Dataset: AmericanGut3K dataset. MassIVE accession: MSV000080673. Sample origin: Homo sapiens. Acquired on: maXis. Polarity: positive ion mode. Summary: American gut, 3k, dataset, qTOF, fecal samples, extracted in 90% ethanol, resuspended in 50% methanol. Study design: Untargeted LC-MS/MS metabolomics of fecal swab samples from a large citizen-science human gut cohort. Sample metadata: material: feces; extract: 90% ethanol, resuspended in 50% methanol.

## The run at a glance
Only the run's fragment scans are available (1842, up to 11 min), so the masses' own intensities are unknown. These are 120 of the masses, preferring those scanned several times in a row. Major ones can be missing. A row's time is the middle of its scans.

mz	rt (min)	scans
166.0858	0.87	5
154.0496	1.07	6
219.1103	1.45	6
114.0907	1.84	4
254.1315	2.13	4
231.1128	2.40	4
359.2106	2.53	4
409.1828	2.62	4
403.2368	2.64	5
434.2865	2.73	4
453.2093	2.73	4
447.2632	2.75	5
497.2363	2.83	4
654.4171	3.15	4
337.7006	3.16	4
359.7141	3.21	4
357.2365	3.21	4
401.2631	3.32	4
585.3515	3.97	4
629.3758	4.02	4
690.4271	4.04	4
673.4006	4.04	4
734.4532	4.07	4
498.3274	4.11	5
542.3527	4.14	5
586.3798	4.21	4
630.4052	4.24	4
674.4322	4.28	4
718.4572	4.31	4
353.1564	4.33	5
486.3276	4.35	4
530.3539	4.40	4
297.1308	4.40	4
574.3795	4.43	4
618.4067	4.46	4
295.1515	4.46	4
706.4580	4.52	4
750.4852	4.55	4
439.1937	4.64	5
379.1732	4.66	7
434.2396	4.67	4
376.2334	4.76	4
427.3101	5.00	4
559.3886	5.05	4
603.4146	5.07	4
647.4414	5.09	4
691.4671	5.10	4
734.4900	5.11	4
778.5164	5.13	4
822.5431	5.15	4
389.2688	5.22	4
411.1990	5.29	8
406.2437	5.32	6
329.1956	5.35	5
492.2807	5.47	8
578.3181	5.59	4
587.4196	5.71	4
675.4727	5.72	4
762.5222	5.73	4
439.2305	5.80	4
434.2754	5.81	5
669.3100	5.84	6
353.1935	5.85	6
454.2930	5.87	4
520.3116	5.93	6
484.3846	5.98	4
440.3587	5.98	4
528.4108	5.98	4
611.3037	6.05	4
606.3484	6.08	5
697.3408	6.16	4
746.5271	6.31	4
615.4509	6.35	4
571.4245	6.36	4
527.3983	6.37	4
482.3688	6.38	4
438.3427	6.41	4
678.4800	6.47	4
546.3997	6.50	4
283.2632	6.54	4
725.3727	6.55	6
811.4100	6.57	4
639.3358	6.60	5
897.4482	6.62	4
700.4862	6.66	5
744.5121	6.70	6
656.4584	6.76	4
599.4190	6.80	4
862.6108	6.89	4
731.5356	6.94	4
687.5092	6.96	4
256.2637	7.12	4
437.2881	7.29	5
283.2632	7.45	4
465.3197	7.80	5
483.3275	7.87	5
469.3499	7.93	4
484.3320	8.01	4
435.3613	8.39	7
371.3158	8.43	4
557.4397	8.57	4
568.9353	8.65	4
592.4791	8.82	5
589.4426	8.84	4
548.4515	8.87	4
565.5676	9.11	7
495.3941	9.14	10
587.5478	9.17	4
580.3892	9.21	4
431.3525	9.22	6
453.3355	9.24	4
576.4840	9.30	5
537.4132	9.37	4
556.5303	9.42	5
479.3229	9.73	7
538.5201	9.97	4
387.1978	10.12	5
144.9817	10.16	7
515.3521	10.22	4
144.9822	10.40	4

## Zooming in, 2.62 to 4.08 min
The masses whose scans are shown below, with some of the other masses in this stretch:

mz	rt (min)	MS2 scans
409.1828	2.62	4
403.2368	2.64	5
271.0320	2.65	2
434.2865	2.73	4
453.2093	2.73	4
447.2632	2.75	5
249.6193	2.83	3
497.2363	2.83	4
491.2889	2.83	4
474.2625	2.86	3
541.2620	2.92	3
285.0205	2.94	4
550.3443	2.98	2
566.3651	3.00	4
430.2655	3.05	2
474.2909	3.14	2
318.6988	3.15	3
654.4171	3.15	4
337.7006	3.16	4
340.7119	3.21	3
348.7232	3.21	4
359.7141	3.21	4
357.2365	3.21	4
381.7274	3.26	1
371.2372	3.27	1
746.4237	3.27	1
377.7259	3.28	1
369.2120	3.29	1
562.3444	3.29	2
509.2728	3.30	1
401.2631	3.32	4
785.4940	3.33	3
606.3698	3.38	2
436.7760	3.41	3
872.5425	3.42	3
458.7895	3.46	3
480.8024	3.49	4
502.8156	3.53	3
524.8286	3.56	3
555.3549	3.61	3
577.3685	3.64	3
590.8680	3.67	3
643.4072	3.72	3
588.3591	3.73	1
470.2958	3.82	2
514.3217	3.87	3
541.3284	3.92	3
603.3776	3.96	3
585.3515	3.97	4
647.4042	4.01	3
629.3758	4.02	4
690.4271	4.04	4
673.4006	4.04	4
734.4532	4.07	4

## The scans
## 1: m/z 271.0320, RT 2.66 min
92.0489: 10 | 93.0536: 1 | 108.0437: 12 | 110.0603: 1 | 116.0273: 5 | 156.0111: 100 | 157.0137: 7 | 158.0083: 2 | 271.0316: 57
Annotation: sulfamethizole, C9H10N4O2S2, [M+H]+, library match (level 2). SMILES Cc1nnc(NS(=O)(=O)c2ccc(N)cc2)s1.
Assigned peaks: 92.0489 = C6H6N+; 108.0437 = C6H6NO+; 116.0273 = C3H6N3S+; 156.0111 = C6H6NO2S+; 158.0083 = C6H8NS2+; 271.0316 = C9H11N4O2S2+ (precursor)

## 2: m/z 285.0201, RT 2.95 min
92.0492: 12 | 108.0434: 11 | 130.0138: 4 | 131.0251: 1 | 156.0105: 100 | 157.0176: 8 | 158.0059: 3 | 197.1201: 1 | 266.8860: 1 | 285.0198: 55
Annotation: C10H9ClN4O2S, seen as [M+H]+; assigned to Sulfachloropyridazine, Nc1ccc(S(=O)(=O)Nc2ccc(Cl)nn2)cc1. Class: Benzene and substituted derivatives.
Assigned peaks: 92.0492 = C6H6N+; 108.0434 = C6H6NO+; 156.0105 = C6H6NO2S+; 157.0176 = C4H5N4OS+; 285.0198 = C10H10ClN4O2S+ (precursor)
Chance of each structure for C10H9ClN4O2S [M+H]+: Sulfachloropyridazine, Nc1ccc(S(=O)(=O)Nc2ccc(Cl)nn2)cc1 91%; Sulfaclozine, Nc1ccc(S(=O)(=O)Nc2cncc(Cl)n2)cc1 4%; none of these 5%

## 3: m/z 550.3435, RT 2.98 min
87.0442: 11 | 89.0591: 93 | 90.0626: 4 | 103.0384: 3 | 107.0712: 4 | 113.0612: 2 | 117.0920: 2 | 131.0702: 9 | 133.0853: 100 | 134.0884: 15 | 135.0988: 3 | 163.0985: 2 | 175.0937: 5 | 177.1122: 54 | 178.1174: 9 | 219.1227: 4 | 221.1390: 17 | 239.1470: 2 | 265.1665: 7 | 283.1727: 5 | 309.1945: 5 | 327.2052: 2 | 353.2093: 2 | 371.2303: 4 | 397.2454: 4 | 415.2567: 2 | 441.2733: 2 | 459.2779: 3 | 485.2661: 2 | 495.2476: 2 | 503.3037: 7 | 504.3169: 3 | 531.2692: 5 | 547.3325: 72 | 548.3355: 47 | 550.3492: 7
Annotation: Ion C23H52NO13+, likely [M+NH4]+ of C23H48O13; structure open. Class: Organooxygen compounds.
Assigned peaks: 87.0442 = C4H7O2+; 89.0591 = C4H9O2+; 131.0702 = C6H11O3+; 219.1227 = C10H19O5+; 221.1390 = C10H21O5+; 283.1727 = C12H27O7+; 503.3037 = C22H47O12+ (loss of CH5NO)
Chance of each structure for C23H48O13 [M+NH4]+: OCCOCCOCCOCCOCCOCCOCCOCCOCCOCCOCCOCO (in silico) 6%; OCCOCCOCCOCCOCCOCCOCCOCCOCCOCCOCC(O)CO (in silico) 5%; none of these 89%

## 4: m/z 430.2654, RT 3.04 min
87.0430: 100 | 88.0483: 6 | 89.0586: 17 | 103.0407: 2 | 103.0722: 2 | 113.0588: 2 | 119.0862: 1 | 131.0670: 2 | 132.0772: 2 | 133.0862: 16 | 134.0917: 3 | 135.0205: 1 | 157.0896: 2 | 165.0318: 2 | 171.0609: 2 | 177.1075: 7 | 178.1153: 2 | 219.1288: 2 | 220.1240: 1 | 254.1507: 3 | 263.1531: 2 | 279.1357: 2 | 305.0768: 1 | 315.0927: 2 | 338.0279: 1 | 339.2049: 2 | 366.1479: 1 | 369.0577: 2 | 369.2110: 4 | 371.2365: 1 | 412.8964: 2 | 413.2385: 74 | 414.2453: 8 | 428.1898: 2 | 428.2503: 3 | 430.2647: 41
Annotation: Ion C18H40NO10+, likely [M+NH4]+ of C18H36O10; structure open.
Assigned peaks: 87.0430 = C4H7O2+; 89.0586 = C4H9O2+; 413.2385 = C18H37O10+ (loss of NH3); 430.2647 = C18H40NO10+ (precursor)
Chance of each structure for C18H36O10 [M+NH4]+: CC(=O)OCCOCCOCCOCCOCCOCCOCCOCCO (in silico) 20%; none of these 80%

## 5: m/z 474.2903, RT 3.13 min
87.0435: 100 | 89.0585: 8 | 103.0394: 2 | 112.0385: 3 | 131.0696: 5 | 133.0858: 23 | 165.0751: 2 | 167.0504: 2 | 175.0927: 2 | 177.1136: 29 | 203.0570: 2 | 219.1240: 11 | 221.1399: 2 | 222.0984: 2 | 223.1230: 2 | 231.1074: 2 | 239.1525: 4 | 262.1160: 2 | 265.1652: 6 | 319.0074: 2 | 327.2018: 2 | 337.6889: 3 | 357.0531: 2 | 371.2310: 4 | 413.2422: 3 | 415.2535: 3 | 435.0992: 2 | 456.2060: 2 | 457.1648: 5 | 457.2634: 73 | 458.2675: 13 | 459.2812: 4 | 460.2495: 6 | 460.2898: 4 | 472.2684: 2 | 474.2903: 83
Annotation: Ion formula C20H44NO11+; adduct and structure open. Class: Organooxygen compounds.
Assigned peaks: 87.0435 = C4H7O2+; 89.0585 = C4H9O2+; 131.0696 = C6H11O3+; 219.1240 = C13H17NO2+•; 265.1652 = C12H25O6+; 457.2634 = C20H41O11+ (loss of NH3); 474.2903 = C20H44NO11+ (precursor)

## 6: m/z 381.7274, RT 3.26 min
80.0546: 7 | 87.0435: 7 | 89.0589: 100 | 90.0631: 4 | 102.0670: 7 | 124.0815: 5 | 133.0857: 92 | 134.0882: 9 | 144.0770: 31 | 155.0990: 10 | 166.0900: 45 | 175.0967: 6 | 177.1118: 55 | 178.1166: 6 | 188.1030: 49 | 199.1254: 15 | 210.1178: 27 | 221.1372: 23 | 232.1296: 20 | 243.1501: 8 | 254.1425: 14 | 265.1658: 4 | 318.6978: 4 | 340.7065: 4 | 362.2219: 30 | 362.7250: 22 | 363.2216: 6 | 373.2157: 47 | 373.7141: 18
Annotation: Fragments with one fitting formula: 89.0589 C4H9O2+, 87.0435 C4H7O2+.

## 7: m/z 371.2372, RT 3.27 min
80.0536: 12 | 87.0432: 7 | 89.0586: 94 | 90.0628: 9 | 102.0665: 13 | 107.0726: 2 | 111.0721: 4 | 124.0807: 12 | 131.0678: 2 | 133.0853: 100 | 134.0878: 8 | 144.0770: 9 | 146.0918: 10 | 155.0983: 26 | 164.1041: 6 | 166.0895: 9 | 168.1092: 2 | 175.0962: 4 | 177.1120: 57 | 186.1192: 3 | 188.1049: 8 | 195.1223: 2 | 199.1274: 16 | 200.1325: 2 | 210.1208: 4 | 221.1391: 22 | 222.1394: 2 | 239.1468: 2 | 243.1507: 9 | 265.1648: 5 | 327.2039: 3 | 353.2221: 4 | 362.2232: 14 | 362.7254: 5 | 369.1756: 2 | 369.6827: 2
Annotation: Fragments with one fitting formula: 146.0918 C5H12N3O2+, 89.0586 C4H9O2+, 87.0432 C4H7O2+.

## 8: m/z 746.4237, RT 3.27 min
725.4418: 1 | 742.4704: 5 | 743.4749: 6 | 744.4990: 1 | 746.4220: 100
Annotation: Ion formula probably C32H66NaO17+. The selected precursor is its M+1 isotope peak.

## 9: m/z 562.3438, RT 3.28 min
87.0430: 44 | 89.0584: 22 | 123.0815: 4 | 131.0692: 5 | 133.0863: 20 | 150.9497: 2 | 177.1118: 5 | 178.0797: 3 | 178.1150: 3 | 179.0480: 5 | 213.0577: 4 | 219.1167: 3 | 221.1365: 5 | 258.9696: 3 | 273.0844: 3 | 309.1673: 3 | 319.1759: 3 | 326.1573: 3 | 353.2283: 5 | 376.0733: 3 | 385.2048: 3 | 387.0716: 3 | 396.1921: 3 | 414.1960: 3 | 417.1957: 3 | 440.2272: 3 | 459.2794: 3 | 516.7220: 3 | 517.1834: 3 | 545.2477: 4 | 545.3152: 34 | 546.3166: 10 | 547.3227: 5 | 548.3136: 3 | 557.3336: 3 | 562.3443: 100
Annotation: Ion C24H52NO13+, likely [M+NH4]+ of C24H48O13; structure open. Class: Organooxygen compounds.
Assigned peaks: 87.0430 = C4H7O2+; 131.0692 = C6H11O3+; 179.0480 = C13H7O+; 219.1167 = C17H15+; 221.1365 = C10H21O5+; 309.1673 = C17H25O5+; 385.2048 = C16H33O10+; 417.1957 = C16H33O12+; 459.2794 = C20H43O11+; 545.3152 = C24H49O13+ (loss of NH3); 562.3443 = C24H52NO13+ (precursor)
Chance of each structure for C24H48O13 [M+NH4]+: CC(=O)OCCOCCOCCOCCOCCOCCOCCOCCOCCOCCOCCO (in silico) 21%; none of these 79%

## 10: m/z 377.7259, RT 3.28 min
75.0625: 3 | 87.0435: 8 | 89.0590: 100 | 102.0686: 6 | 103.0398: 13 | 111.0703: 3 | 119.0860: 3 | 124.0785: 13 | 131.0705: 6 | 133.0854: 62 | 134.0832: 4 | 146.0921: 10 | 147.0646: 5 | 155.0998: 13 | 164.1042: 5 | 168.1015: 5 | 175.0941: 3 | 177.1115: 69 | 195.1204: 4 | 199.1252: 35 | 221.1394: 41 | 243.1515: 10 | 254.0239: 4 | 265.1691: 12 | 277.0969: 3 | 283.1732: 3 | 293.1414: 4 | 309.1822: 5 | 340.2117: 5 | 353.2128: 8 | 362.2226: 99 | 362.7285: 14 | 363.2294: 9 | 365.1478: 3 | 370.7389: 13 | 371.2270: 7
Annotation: Fragments with one fitting formula: 131.0705 C6H11O3+, 103.0398 C4H7O3+, 89.0590 C4H9O2+, 87.0435 C4H7O2+.

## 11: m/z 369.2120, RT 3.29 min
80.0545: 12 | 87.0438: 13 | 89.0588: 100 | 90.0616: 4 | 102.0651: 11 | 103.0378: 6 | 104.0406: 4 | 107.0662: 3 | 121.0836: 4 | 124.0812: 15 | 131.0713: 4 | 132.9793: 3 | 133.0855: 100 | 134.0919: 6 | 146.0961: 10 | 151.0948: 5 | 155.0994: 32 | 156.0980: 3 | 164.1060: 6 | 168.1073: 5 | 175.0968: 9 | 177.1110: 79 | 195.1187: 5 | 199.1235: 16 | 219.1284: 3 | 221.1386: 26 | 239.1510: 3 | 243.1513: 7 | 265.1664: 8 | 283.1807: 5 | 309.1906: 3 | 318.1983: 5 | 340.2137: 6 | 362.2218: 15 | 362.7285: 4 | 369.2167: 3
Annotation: Likely magnesium adduct ion: MgC15H36NO5Cl+.

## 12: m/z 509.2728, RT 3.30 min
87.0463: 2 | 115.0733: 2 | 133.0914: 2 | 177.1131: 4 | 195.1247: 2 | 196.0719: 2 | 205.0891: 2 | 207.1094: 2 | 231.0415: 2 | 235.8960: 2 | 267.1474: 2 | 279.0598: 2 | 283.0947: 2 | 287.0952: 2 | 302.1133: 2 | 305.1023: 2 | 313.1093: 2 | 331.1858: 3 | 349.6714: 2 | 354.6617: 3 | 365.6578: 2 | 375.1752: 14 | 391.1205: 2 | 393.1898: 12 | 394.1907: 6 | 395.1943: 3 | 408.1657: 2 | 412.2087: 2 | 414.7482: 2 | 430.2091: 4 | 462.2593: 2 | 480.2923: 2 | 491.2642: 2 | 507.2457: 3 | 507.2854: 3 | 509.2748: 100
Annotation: No confident match or formula.

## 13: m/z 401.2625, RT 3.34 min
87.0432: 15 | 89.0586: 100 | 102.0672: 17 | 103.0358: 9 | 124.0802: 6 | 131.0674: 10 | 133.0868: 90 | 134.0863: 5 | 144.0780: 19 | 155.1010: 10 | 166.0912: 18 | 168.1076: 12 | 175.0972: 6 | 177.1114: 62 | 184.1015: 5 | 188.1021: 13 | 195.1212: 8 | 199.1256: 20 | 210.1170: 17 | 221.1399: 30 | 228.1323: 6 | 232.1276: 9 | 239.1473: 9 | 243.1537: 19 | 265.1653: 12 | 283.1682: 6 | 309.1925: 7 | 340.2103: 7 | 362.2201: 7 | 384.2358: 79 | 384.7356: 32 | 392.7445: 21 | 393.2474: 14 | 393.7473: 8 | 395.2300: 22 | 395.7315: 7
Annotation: Precursor loses NH3 to 384.2358. Fragments with one fitting formula: 89.0586 C4H9O2+, 87.0432 C4H7O2+.

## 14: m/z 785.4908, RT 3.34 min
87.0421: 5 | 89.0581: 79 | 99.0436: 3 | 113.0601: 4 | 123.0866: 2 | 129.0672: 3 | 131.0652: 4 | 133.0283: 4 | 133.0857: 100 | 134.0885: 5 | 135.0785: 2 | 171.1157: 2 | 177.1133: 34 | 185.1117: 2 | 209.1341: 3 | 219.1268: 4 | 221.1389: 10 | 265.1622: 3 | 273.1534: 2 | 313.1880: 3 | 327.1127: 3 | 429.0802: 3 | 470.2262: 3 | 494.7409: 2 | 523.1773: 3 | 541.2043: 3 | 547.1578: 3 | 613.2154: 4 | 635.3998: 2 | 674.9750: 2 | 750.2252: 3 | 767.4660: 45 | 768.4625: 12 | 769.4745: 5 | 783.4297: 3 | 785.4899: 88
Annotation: Ion formula probably C34H74NO18+. The selected precursor is its M+1 isotope peak.

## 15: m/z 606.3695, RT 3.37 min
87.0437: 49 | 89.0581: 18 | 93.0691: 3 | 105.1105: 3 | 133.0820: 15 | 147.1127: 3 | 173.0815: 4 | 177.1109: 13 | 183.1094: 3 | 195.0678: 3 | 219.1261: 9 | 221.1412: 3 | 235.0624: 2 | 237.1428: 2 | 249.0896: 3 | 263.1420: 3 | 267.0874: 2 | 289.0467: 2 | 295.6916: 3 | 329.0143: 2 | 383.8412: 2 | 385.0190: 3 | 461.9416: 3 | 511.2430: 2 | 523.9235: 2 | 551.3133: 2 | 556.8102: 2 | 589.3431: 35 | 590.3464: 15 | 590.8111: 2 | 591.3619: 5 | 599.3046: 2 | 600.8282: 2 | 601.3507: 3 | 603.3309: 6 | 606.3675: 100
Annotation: Ion C26H56NO14+, likely [M+NH4]+ of C26H52O14; structure open.
Assigned peaks: 87.0437 = C4H7O2+; 93.0691 = C7H9+; 173.0815 = C8H13O4+; 219.1261 = C13H17NO2+•; 249.0896 = C17H13O2+; 263.1420 = C19H19O+; 267.0874 = C13H15O6+; 589.3431 = C26H53O14+ (loss of NH3); 606.3675 = C26H56NO14+ (precursor)
Chance of each structure for C26H52O14 [M+NH4]+: CC(=O)OCCOCCOCCOCCOCCOCCOCCOCCOCCOCCOCCOCCO (in silico) 18%; COC(=O)CCOCCOCCOCCOCCOCCOCCOCCOCCOCCOCCOCCO 4%; none of these 78%

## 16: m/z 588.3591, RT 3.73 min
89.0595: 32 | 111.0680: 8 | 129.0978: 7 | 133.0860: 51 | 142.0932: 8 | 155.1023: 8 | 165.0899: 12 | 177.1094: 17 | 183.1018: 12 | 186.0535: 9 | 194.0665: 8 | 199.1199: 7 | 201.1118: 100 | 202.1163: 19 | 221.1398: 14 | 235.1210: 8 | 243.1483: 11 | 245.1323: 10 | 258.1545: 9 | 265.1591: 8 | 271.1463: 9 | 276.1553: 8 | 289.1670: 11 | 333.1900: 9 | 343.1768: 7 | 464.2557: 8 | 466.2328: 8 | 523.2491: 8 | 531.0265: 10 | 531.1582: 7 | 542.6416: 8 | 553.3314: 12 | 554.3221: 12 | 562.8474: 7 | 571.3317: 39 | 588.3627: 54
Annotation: Level 4: C30H51N3O7 | [M+Na]+.
Assigned peaks: 165.0899 = C10H13O2+; 183.1018 = C10H15O3+; 186.0535 = C11H8NO2+; 194.0665 = C6H12NO6+; 199.1199 = C11H16N2Na+; 201.1118 = C10H17O4+; 243.1483 = C15H19N2O+; 245.1323 = C19H17+; 265.1591 = C19H21O+; 333.1900 = C16H29O7+; 571.3317 = C30H48N2NaO7+ (loss of NH3); 588.3627 = C30H51N3NaO7+ (precursor)

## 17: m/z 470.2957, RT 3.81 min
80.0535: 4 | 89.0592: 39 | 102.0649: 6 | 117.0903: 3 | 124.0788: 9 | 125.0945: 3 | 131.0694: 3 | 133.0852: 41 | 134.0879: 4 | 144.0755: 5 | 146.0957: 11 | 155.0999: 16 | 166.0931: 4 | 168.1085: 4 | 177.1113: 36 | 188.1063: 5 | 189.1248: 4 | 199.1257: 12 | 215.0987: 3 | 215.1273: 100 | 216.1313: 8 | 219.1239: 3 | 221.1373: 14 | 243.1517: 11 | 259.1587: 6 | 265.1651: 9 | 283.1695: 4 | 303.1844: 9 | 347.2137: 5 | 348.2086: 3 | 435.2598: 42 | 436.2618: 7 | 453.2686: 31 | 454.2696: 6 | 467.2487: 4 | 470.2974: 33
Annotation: Ion C21H44NO10+, likely [M+NH4]+ of C21H40O10; structure open.
Assigned peaks: 89.0592 = C4H9O2+; 188.1063 = C12H14NO+; 215.1273 = C11H19O4+; 221.1373 = C10H21O5+; 265.1651 = C12H25O6+; 435.2598 = C21H39O9+ (loss of H2O + NH3); 453.2686 = C21H41O10+ (loss of NH3); 470.2974 = C21H44NO10+ (precursor)
Chance of each structure for C21H40O10 [M+NH4]+: O=C(O)CCCCCCCC(=O)OCCOCCOCCOCCOCCOCCO (in silico) 17%; none of these 83%

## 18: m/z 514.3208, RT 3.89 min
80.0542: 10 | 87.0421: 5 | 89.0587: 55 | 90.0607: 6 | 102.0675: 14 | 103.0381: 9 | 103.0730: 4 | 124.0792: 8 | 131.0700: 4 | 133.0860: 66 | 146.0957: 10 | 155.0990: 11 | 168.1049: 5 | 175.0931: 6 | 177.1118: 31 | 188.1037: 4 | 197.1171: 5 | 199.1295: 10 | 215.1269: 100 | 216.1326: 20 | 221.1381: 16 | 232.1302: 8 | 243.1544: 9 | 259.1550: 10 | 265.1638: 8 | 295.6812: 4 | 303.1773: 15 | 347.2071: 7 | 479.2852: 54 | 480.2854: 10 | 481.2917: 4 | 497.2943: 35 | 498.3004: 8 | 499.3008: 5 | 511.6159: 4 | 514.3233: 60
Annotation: Ion C23H48NO11+, likely [M+NH4]+ of C23H44O11; structure open.
Assigned peaks: 89.0587 = C4H9O2+; 103.0381 = C4H7O3+; 131.0700 = C6H11O3+; 197.1171 = C11H17O3+; 215.1269 = C11H19O4+; 221.1381 = C10H21O5+; 259.1550 = C13H23O5+; 265.1638 = C12H25O6+; 479.2852 = C23H43O10+ (loss of H2O + NH3); 497.2943 = C23H45O11+ (loss of NH3); 514.3233 = C23H48NO11+ (precursor)
Chance of each structure for C23H44O11 [M+NH4]+: O=C(O)CCCCCCCC(=O)OCCOCCOCCOCCOCCOCCOCCO (in silico) 18%; none of these 82%

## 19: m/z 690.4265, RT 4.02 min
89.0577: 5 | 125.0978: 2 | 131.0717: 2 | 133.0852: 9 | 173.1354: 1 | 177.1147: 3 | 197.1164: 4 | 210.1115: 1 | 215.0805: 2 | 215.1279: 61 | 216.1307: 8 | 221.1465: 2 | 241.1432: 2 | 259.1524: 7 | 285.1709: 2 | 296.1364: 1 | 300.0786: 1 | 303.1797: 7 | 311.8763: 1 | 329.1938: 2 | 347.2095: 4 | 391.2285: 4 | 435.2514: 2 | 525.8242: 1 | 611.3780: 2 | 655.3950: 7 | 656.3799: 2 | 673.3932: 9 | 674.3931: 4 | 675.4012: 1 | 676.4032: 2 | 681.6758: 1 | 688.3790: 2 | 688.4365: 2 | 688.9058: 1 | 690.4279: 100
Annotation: Ion C31H64NO15+, likely [M+NH4]+ of C31H60O15; structure open.
Assigned peaks: 197.1164 = C11H17O3+; 215.1279 = C11H19O4+; 259.1524 = C13H23O5+; 303.1797 = C15H27O6+; 674.3931 = C30H60NO15+ (loss of CH4); 690.4279 = C31H64NO15+ (precursor)
Chance of each structure for C31H60O15 [M+NH4]+: O=C(O)CCCCCCCC(=O)OCCOCCOCCOCCOCCOCCOCCOCCOCCOCCOCCO (in silico) 19%; none of these 81%

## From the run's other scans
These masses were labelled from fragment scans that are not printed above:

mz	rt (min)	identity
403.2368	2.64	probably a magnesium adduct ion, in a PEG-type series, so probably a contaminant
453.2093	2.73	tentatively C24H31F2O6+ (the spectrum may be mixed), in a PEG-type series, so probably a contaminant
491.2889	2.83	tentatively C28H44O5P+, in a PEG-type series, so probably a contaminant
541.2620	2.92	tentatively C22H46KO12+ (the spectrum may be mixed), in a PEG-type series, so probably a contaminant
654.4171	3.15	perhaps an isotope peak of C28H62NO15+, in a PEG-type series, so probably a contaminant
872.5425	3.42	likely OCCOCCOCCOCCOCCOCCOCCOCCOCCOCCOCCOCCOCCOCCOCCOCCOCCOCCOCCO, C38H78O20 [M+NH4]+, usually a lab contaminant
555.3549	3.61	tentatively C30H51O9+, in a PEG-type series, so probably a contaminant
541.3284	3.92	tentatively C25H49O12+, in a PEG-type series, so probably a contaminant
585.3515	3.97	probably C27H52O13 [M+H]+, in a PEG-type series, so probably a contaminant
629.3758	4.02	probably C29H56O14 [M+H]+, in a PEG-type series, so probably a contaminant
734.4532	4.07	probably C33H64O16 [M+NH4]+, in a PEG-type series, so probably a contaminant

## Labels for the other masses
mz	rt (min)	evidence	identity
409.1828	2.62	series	likely an ethoxylated polymer, in a series with steps of C2H4O
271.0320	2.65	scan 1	putatively sulfamethizole, C9H10N4O2S2 [M+H]+, often an added standard
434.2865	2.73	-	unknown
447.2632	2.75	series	likely an ethoxylated polymer, in a series with steps of C2H4O
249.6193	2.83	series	likely an ethoxylated polymer, in a series with steps of C2H4O
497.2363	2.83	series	likely an ethoxylated polymer, in a series with steps of C2H4O
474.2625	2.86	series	likely an ethoxylated polymer, in a series with steps of C2H4O
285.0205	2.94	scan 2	Sulfachloropyridazine, C10H9ClN4O2S [M+H]+, often an added standard
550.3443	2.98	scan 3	probably C23H48O13 [M+NH4]+
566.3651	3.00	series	likely an ethoxylated polymer, in a series with steps of C2H4O
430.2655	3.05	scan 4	probably C18H36O10 [M+NH4]+, in a PEG-type series, so probably a contaminant
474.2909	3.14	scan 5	C20H44NO11+, in a PEG-type series, so probably a contaminant
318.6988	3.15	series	likely an ethoxylated polymer, in a series with steps of C2H4O
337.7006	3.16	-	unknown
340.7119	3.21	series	likely an ethoxylated polymer, in a series with steps of C2H4O
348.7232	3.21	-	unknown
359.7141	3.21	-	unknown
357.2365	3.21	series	likely an ethoxylated polymer, in a series with steps of C2H4O
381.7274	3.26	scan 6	unknown
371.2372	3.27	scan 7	unknown
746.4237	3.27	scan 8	perhaps an isotope peak of C32H66NaO17+
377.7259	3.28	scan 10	unknown
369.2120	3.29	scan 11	probably a magnesium adduct ion
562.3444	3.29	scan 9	probably C24H48O13 [M+NH4]+, in a PEG-type series, so probably a contaminant
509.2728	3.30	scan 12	unknown
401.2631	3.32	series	likely an ethoxylated polymer, in a series with steps of C2H4O
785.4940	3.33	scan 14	perhaps an isotope peak of C34H74NO18+
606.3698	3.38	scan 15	probably C26H52O14 [M+NH4]+, in a PEG-type series, so probably a contaminant
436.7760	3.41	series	likely an ethoxylated polymer, in a series with steps of C2H4O
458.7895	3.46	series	likely an ethoxylated polymer, in a series with steps of C2H4O
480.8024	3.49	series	likely an ethoxylated polymer, in a series with steps of C2H4O
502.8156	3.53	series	likely an ethoxylated polymer, in a series with steps of C2H4O
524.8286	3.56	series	likely an ethoxylated polymer, in a series with steps of C2H4O
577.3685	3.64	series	likely an ethoxylated polymer, in a series with steps of C2H4O
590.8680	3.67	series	likely an ethoxylated polymer, in a series with steps of C2H4O
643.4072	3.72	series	likely an ethoxylated polymer, in a series with steps of C2H4O
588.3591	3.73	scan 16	probably C30H51N3O7 [M+Na]+
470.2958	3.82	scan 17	probably C21H40O10 [M+NH4]+
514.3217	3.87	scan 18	probably C23H44O11 [M+NH4]+
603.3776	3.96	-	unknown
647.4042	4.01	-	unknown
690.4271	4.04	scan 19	probably C31H60O15 [M+NH4]+, in a PEG-type series, so probably a contaminant
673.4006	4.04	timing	probably [M+H]+ of the molecule that gives 690.4271 (C31H60O15), in a PEG-type series, so probably a contaminant

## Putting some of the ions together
- At 4.04 min, 2 masses probably come from one molecule, C31H60O15, in a PEG-type series, so probably a contaminant: 690.4271 [M+NH4]+ and 673.4006 [M+H]+.